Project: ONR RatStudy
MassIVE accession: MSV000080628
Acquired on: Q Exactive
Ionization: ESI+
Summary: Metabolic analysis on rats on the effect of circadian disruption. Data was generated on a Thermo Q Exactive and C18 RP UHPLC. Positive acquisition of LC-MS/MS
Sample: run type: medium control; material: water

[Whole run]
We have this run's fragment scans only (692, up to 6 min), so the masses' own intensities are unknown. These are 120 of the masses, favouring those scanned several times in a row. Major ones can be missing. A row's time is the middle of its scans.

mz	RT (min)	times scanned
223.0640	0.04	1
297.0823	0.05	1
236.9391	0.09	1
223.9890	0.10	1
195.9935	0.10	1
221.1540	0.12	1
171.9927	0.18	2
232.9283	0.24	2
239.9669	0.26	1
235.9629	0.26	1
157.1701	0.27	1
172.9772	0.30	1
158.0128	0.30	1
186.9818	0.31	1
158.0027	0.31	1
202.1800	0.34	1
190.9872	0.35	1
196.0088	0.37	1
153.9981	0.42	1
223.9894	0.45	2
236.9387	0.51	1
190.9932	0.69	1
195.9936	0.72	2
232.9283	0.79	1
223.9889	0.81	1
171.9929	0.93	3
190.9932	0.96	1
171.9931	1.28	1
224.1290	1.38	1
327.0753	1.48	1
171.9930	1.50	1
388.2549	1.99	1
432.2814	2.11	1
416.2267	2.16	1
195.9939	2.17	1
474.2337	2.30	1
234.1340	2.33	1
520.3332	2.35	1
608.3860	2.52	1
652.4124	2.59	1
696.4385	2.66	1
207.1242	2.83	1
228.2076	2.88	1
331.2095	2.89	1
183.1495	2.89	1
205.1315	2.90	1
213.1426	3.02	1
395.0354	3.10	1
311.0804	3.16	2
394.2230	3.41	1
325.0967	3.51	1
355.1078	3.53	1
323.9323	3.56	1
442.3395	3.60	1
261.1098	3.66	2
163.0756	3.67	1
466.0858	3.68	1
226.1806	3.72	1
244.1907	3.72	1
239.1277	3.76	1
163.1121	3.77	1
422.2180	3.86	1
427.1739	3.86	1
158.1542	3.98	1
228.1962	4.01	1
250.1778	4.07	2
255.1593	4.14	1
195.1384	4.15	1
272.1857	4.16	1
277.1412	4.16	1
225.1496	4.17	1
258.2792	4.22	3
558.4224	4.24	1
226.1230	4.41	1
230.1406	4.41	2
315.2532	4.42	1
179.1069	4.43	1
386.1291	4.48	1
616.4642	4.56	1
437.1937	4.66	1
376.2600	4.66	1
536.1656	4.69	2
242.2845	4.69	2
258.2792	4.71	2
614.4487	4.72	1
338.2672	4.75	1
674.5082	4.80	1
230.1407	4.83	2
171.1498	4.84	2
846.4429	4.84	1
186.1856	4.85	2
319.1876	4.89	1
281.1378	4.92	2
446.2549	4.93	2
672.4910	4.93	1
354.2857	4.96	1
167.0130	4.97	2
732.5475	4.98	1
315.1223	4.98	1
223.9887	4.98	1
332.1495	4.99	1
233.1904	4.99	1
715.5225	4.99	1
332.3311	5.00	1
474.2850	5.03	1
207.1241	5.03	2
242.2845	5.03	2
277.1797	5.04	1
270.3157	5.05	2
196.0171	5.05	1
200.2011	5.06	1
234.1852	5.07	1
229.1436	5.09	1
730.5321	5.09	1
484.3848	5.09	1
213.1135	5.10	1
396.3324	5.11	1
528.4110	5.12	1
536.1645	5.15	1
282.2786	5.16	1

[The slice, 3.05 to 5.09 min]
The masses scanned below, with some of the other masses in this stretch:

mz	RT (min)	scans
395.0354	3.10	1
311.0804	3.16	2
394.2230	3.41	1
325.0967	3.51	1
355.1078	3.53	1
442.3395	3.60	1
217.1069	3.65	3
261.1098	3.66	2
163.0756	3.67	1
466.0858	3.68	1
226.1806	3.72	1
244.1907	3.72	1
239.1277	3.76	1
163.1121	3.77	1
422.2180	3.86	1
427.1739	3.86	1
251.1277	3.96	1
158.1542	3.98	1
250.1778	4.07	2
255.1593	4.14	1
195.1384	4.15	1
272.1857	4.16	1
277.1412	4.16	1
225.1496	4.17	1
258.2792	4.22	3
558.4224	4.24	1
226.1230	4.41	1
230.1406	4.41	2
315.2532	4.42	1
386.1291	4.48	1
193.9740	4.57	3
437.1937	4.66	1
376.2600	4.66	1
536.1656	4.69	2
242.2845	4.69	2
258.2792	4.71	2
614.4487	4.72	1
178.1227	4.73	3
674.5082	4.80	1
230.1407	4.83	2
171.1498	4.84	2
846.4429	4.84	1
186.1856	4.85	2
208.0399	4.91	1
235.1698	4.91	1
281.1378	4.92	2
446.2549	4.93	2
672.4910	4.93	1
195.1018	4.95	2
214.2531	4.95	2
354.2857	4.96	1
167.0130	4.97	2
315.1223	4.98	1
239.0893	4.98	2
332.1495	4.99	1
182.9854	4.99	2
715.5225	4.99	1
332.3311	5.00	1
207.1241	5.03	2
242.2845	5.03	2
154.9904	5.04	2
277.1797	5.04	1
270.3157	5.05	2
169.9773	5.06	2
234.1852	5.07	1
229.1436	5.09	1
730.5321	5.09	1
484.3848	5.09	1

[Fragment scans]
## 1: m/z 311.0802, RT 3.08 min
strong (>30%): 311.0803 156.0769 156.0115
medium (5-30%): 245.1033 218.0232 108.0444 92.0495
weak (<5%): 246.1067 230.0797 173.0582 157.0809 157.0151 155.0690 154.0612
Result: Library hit: Sulfadimethoxine; C12H14N4O4S; [M+H]+; COc1cc(NS(=O)(=O)c2ccc(N)cc2)nc(OC)n1. Could also be Sulfadoxine (COc1ncnc(NS(=O)(=O)c2ccc(N)cc2)c1OC). Class: Benzenoids > Benzene and substituted derivatives.
Annotated peaks:
92.0495 C6H6N+
108.0444 C6H6NO+
154.0612 C6H8N3O2+
156.0115 C6H6NO2S+
156.0769 C6H10N3O2+
218.0232 C6H8N3O4S+ loss of C6H7N
245.1033 C12H13N4O2+ loss of H2O2S
311.0803 C12H15N4O4S+ precursor

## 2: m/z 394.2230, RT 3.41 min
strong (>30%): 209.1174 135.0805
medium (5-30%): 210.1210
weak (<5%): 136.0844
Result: [M+NH4]+ of C21H28O6: Bisphenol A bis(2,3-dihydroxypropyl) ether, CC(C)(c1ccc(OCC(O)CO)cc1)c1ccc(OCC(O)CO)cc1.
Annotated peaks:
135.0805 C9H11O+
209.1174 C12H17O3+
Structure candidates for C21H28O6 [M+NH4]+, most likely first:
Bisphenol A bis(2,3-dihydroxypropyl) ether, CC(C)(c1ccc(OCC(O)CO)cc1)c1ccc(OCC(O)CO)cc1: 90%
other: 10%

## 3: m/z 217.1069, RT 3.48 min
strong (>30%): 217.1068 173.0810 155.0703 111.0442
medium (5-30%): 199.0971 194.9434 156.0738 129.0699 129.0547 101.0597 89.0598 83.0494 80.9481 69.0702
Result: The ion is C10H17O5+.
Annotated peaks:
69.0702 C5H9+
83.0494 C5H7O+
89.0598 C4H9O2+
101.0597 C5H9O2+
111.0442 C6H7O2+
129.0547 C6H9O3+ loss of C4H8O2
155.0703 C8H11O3+ loss of C2H6O2
173.0810 C8H13O4+ loss of C2H4O
199.0971 C10H15O4+ loss of H2O
217.1068 C10H17O5+ precursor

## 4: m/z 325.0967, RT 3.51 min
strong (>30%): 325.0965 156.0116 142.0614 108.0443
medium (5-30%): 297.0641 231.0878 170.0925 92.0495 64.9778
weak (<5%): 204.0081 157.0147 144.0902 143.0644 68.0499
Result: C13H17N4O4S+; most likely C13H16N4O4S as [M+H]+. No structure assigned. Likely class: Benzene and substituted derivatives.
Annotated peaks:
92.0495 C6H6N+
108.0443 C6H6NO+
142.0614 C5H8N3O2+
156.0116 C6H6NO2S+
170.0925 C7H12N3O2+
231.0878 C11H11N4O2+ loss of C2H6O2S
297.0641 C11H13N4O4S+ loss of C2H4
325.0965 C13H17N4O4S+ precursor
Structure candidates for C13H16N4O4S [M+H]+, most likely first:
CCOc1nc(NS(=O)(=O)c2ccc(N)cc2)cc(OC)n1 (in silico): 9%
CCOc1cc(NS(=O)(=O)c2ccc(N)cc2)nc(OC)n1 (in silico): 5%
CCOc1cc(OC)nc(NS(=O)(=O)c2ccc(N)cc2)n1 (in silico): 3%
other: 83%

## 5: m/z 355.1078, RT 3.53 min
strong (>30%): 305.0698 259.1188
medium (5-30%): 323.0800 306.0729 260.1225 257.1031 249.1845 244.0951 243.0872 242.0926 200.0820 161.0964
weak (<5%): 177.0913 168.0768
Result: C14H19N4O5S+; most likely C14H18N4O5S as [M+H]+. No structure assigned.
Annotated peaks:
161.0964 C11H13O+
177.0913 C11H13O2+
200.0820 C11H10N3O+
242.0926 C13H12N3O2+
243.0872 C12H11N4O2+
244.0951 C12H12N4O2+•
257.1031 C13H13N4O2+
259.1188 C13H15N4O2+ loss of CH4O3S
305.0698 C13H13N4O3S+
323.0800 C13H15N4O4S+ loss of CH4O

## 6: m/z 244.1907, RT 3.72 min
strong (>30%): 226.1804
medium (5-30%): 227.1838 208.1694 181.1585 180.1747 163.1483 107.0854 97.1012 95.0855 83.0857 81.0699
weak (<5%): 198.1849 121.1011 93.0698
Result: C13H26NO3+; most likely C13H25NO3 as [M+H]+. No structure assigned. Likely class: Fatty Acyls.
Annotated peaks:
81.0699 C6H9+
83.0857 C6H11+
93.0698 C7H9+
95.0855 C7H11+
97.1012 C7H13+
107.0854 C8H11+
121.1011 C9H13+
163.1483 C12H19+
180.1747 C12H22N+ loss of CH2O2 + H2O
181.1585 C12H21O+ loss of CH5NO2
198.1849 C12H24NO+ loss of CH2O2
208.1694 C13H22NO+ loss of 2 H2O
226.1804 C13H24NO2+ loss of H2O
Structure candidates for C13H25NO3 [M+H]+, most likely first:
13-amino-13-oxotridecanoic acid, NC(=O)CCCCCCCCCCCC(=O)O (in silico): 21%
other: 79%

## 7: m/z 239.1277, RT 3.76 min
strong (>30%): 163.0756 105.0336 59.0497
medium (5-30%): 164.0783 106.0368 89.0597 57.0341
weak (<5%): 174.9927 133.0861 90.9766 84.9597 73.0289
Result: C13H19O4+; most likely C13H18O4 as [M+H]+. No structure assigned.
Annotated peaks:
57.0341 C3H5O+
59.0497 C3H7O+
89.0597 C4H9O2+
105.0336 C7H5O+
163.0756 C10H11O2+ loss of C3H8O2
Structure candidates for C13H18O4 [M+H]+, most likely first:
2-[2-(2-methoxyethoxy)ethoxy]-1-phenylethanone, COCCOCCOCC(=O)c1ccccc1: 14%
1-(2-hydroxypropoxy)propan-2-yl benzoate, CC(O)COCC(C)OC(=O)c1ccccc1: 9%
other: 77%

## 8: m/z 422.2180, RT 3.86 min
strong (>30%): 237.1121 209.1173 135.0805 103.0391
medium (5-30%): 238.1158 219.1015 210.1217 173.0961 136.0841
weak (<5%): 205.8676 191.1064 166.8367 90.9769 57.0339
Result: C22H32NO7+; most likely C22H28O7 as [M+NH4]+. No structure assigned. Likely class: Benzene and substituted derivatives.
Annotated peaks:
57.0339 C3H5O+
103.0391 C4H7O3+
135.0805 C9H11O+
173.0961 C12H13O+
191.1064 C12H15O2+
209.1173 C12H17O3+
219.1015 C13H15O3+
237.1121 C13H17O4+
Structure candidates for C22H28O7 [M+NH4]+, most likely first:
CC(C)(c1ccc(OCC(O)CO)cc1)c1ccc(OCC(O)COC=O)cc1 (in silico): 19%
CC(C)(c1ccc(OCC(O)CO)cc1)c1ccc(OCC(CO)OC=O)cc1 (in silico): 3%
other: 78%

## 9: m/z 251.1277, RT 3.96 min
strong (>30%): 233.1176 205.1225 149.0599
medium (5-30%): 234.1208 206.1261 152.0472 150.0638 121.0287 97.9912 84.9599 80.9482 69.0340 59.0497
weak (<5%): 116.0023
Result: C14H19O4+; most likely C14H18O4 as [M+H]+. No structure assigned. Likely class: Organooxygen compounds.
Annotated peaks:
59.0497 C3H7O+
69.0340 C4H5O+
121.0287 C7H5O2+
149.0599 C9H9O2+
152.0472 C8H8O3+•
205.1225 C13H17O2+ loss of CH2O2
233.1176 C14H17O3+ loss of H2O
Structure candidates for C14H18O4 [M+H]+, most likely first:
5-(4-ethoxyphenyl)-3-methyl-5-oxopentanoic acid, CCOc1ccc(C(=O)CC(C)CC(=O)O)cc1: 22%
6-(4-ethoxyphenyl)-6-oxohexanoic acid, CCOc1ccc(C(=O)CCCCC(=O)O)cc1: 17%
other: 61%

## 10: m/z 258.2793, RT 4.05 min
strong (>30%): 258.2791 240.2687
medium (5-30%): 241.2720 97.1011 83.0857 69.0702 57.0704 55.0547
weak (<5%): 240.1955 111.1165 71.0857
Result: C16H36NO+; most likely C16H35NO as [M+H]+. No structure assigned.
Annotated peaks:
55.0547 C4H7+
57.0704 C4H9+
69.0702 C5H9+
83.0857 C6H11+
97.1011 C7H13+
240.2687 C16H34N+ loss of H2O
258.2791 C16H36NO+ precursor
Structure candidates for C16H35NO [M+H]+, most likely first:
1-aminohexadecan-2-ol, CCCCCCCCCCCCCCC(O)CN: 22%
CCCCCCCCCCCCC(O)CCCN (in silico): 3%
other: 75%

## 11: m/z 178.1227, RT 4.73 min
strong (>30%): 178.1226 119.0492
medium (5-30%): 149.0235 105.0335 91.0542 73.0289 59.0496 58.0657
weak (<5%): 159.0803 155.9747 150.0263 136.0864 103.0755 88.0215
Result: Likely trimethyl(phenacyl)azanium, C[N+](C)(C)CC(=O)c1ccccc1 (C11H16NO, [M]+).
Annotated peaks:
58.0657 C3H8N+ dimethyliminium
59.0496 C3H7O+
91.0542 C7H7+ loss of C4H9NO
105.0335 C7H5O+ benzoyl
119.0492 C8H7O+ loss of C3H9N
178.1226 C11H16NO+ precursor
Structure candidates for C11H16NO [M]+, most likely first:
trimethyl(phenacyl)azanium, C[N+](C)(C)CC(=O)c1ccccc1: 74%
other: 26%

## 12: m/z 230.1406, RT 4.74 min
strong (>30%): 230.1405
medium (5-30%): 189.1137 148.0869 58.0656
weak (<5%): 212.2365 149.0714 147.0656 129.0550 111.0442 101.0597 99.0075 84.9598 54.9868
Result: The ion is C12H16N5+. A better scan would help confirm this.
Annotated peaks:
58.0656 C3H8N+
147.0656 C7H7N4+ loss of C5H9N
148.0869 C8H10N3+ loss of C4H6N2
189.1137 C10H13N4+ loss of C2H3N
230.1405 C12H16N5+ precursor

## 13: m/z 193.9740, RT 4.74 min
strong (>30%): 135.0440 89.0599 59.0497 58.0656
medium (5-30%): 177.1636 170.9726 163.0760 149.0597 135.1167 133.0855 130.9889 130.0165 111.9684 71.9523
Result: Formula: undetermined. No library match.

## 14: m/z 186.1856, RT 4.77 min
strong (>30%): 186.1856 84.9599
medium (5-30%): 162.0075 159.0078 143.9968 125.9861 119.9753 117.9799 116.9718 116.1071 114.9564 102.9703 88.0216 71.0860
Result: C11H24NO+; most likely C11H23NO as [M+H]+. No structure assigned. Much of the strong signal is not assigned to this ion.

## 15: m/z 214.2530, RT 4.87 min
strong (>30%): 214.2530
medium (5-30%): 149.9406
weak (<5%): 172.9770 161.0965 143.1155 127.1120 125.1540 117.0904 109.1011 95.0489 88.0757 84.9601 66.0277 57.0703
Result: Ion formula probably C14H32N+.

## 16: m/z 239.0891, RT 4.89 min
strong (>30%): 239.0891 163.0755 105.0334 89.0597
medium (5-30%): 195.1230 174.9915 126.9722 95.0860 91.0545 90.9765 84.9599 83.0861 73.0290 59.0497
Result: C10H16NaO5+; most likely C10H16O5 as [M+Na]+. No structure assigned. This ion alone may not settle the call.
Annotated peaks:
59.0497 C3H7O+
73.0290 C3H5O2+
83.0861 C6H11+
89.0597 C4H9O2+
91.0545 C7H7+
95.0860 C7H11+
105.0334 C7H5O+
163.0755 C10H11O2+
239.0891 C10H16NaO5+ precursor

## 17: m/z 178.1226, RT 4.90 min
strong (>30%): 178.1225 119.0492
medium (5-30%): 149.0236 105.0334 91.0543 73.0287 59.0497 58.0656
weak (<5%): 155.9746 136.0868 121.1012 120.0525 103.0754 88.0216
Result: Likely trimethyl(phenacyl)azanium, C[N+](C)(C)CC(=O)c1ccccc1 (C11H16NO, [M]+).
Annotated peaks:
58.0656 C3H8N+ dimethyliminium
59.0497 C3H7O+
91.0543 C7H7+ loss of C4H9NO
105.0334 C7H5O+ benzoyl
119.0492 C8H7O+ loss of C3H9N
121.1012 C9H13+ loss of C2H3NO
178.1225 C11H16NO+ precursor
Structure candidates for C11H16NO [M]+, most likely first:
trimethyl(phenacyl)azanium, C[N+](C)(C)CC(=O)c1ccccc1: 73%
other: 27%

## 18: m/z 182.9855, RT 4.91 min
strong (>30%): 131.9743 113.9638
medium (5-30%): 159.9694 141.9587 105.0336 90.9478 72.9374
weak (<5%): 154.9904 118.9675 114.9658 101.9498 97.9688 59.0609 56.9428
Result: Reads as inorganic or metal-containing ion.

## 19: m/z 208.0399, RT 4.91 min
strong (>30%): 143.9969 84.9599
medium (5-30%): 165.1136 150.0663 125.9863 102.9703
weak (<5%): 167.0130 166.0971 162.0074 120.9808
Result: Likely calcium adduct ion: CaC7H10N3O2+.

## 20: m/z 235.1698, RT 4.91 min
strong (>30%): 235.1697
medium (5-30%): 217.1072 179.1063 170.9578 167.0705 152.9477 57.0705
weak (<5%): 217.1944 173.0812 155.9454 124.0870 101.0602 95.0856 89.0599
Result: Likely 3,5-Ditert-butyl-4-hydroxybenzaldehyde, CC(C)(C)c1cc(C=O)cc(C(C)(C)C)c1O (C15H22O2, [M+H]+).
Annotated peaks:
57.0705 C4H9+
95.0856 C7H11+
101.0602 C5H9O2+
179.1063 C11H15O2+ loss of C4H8
235.1697 C15H23O2+ precursor
Structure candidates for C15H22O2 [M+H]+, most likely first:
3,5-Ditert-butyl-4-hydroxybenzaldehyde, CC(C)(C)c1cc(C=O)cc(C(C)(C)C)c1O: 76%
3,5-Di-tert-butylsalicylaldehyde, CC(C)(C)c1cc(C=O)c(O)c(C(C)(C)C)c1: 10%
other: 14%

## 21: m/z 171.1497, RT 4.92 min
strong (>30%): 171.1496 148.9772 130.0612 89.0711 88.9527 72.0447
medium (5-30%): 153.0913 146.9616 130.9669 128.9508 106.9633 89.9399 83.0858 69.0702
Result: Ion formula probably C9H19N2O+. A better scan would help confirm this. Much of the strong signal is not assigned to this ion.

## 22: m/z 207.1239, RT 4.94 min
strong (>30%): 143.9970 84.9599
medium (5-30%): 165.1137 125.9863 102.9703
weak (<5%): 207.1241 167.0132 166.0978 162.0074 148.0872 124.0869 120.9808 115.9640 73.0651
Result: Ion formula probably C10H15N4O+. This spectrum alone may not be enough to confirm it. Much of the strong signal is not assigned to this ion.

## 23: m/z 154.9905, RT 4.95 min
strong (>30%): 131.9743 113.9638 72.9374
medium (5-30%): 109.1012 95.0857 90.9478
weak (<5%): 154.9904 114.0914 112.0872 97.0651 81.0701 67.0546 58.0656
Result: Reads as inorganic or metal-containing ion.

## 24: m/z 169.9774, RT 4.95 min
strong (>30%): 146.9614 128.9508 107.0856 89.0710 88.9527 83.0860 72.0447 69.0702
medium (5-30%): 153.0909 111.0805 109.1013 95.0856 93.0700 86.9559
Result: Formula: undetermined. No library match.

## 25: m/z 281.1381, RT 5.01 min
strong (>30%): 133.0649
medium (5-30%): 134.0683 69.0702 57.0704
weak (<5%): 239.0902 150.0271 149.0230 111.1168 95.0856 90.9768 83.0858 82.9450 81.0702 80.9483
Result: C15H21O5+; most likely C15H20O5 as [M+H]+. No structure assigned.
Annotated peaks:
57.0704 C4H9+
69.0702 C5H9+
95.0856 C7H11+
133.0649 C9H9O+

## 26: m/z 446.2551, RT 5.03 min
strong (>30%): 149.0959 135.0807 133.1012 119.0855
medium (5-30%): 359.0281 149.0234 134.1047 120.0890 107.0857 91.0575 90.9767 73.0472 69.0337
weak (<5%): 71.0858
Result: C25H36NO6+; most likely C25H32O6 as [M+NH4]+. No structure assigned.
Annotated peaks:
69.0337 C4H5O+
71.0858 C5H11+
107.0857 C8H11+
119.0855 C9H11+
133.1012 C10H13+
135.0807 C9H11O+
149.0234 C8H5O3+
149.0959 C10H13O+
Structure candidates for C25H32O6 [M+NH4]+, most likely first:
Cc1ccc(C2OC3COC(c4ccc(C(C)C)cc4)OC3C(C(O)CO)O2)cc1C: 12%
Cc1ccc(C2OCC3OC(c4ccc(C(C)C)cc4)OC(C(O)CO)C3O2)cc1C: 4%
other: 84%

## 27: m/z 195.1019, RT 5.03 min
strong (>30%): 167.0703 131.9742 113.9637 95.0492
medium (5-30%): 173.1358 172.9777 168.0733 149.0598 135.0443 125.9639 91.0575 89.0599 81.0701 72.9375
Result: C11H15O3+; most likely C11H14O3 as [M+H]+. No structure assigned.

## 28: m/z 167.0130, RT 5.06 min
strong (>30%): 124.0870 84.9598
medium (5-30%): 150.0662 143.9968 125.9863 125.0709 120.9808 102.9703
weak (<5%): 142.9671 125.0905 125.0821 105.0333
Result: Likely calcium adduct ion: CaC5H7N2O2+.

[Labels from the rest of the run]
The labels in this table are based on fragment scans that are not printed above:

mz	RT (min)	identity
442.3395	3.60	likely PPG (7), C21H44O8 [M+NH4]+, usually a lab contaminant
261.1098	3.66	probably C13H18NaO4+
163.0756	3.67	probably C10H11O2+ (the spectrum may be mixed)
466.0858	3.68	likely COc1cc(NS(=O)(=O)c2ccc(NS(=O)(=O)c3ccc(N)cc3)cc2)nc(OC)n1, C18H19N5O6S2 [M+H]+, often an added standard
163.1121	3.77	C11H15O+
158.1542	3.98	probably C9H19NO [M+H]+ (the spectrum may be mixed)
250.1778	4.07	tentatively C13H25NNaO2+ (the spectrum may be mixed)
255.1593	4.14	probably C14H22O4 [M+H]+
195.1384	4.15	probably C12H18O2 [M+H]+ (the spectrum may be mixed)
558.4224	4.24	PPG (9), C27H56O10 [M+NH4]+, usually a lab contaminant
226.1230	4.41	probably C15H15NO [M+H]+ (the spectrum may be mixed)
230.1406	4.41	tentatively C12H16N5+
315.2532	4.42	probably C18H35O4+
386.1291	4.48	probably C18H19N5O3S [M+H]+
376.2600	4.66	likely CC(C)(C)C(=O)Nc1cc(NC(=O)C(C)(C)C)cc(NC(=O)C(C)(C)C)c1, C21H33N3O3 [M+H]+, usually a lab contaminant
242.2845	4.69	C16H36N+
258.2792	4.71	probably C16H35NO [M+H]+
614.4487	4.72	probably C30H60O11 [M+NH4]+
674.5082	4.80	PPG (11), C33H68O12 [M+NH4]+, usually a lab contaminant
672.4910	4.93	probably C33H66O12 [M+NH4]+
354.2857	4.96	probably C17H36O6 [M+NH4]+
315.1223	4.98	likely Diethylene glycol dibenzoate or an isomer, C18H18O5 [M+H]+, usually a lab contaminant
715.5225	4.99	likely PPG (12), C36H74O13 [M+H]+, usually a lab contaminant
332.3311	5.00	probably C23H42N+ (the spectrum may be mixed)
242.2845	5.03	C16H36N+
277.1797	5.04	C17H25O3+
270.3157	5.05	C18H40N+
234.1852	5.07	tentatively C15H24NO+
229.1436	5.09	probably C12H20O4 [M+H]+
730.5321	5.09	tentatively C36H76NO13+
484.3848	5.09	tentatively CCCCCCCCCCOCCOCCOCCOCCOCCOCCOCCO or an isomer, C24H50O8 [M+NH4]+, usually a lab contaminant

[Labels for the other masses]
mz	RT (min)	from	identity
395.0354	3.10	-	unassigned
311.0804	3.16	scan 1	putatively Sulfadimethoxine or an isomer, C12H14N4O4S [M+H]+, often an added standard
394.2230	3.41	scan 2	Bisphenol A bis(2,3-dihydroxypropyl) ether, C21H28O6 [M+NH4]+, usually a lab contaminant
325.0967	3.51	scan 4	probably C13H16N4O4S [M+H]+
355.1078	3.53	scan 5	probably C14H18N4O5S [M+H]+
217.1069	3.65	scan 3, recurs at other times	C10H17O5+ (perhaps background, or a peak's tail)
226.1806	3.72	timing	probably [M+H-H2O]+ of the molecule that gives 244.1907 (C13H25NO3)
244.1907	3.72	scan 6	probably C13H25NO3 [M+H]+
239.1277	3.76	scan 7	probably C13H18O4 [M+H]+
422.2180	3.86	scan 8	probably C22H28O7 [M+NH4]+
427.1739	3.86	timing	probably [M+Na]+ of the molecule that gives 422.2180 (C22H28O7)
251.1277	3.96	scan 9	probably C14H18O4 [M+H]+
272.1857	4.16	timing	probably [M+NH4]+ of the molecule that gives 255.1593 (C14H22O4)
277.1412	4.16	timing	probably [M+Na]+ of the molecule that gives 255.1593 (C14H22O4)
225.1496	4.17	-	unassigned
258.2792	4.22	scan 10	probably C16H35NO [M+H]+
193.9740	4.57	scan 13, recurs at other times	unassigned (perhaps background, or a peak's tail)
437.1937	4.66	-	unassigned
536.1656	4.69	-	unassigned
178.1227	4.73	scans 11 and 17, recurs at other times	likely trimethyl(phenacyl)azanium, C11H16NO [M]+ (perhaps background, or a peak's tail)
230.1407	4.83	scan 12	probably C12H16N5+
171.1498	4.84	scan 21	tentatively C9H19N2O+ (the spectrum may be mixed)
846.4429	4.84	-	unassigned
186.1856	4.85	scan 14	probably C11H23NO [M+H]+ (the spectrum may be mixed)
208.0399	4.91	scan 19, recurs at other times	probably a calcium adduct ion (perhaps background, or a peak's tail)
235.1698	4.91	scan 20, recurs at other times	likely 3,5-Ditert-butyl-4-hydroxybenzaldehyde, C15H22O2 [M+H]+, usually a lab contaminant (perhaps background, or a peak's tail)
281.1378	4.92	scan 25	probably C15H20O5 [M+H]+
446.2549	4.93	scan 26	probably C25H32O6 [M+NH4]+
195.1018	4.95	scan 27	probably C11H14O3 [M+H]+
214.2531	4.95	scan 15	tentatively C14H32N+
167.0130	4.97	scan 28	probably a calcium adduct ion
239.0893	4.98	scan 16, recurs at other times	probably C10H16O5 [M+Na]+ (perhaps background, or a peak's tail)
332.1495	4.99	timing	probably [M+NH4]+ of the molecule that gives 315.1223 (likely Diethylene glycol dibenzoate or an isomer), usually a lab contaminant
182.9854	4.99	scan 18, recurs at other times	probably an inorganic or metal-containing ion (perhaps background, or a peak's tail)
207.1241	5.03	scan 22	tentatively C10H15N4O+ (the spectrum may be mixed)
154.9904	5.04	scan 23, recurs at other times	probably an inorganic or metal-containing ion (perhaps background, or a peak's tail)
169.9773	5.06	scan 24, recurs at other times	unassigned (perhaps background, or a peak's tail)

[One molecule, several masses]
- At 3.72 min, 2 masses probably come from one molecule, C13H25NO3: 244.1907 [M+H]+ and 226.1806 [M+H-H2O]+.
- At 3.86 min, 2 masses probably come from one molecule, C22H28O7: 422.2180 [M+NH4]+ and 427.1739 [M+Na]+.
- At 4.14 min, 3 masses probably come from one molecule, C14H22O4: 255.1593 [M+H]+, 277.1412 [M+Na]+ and 272.1857 [M+NH4]+.
- At 4.98 min, 2 masses probably come from one molecule, likely Diethylene glycol dibenzoate or an isomer (C18H18O5), usually a lab contaminant: 315.1223 [M+H]+ and 332.1495 [M+NH4]+.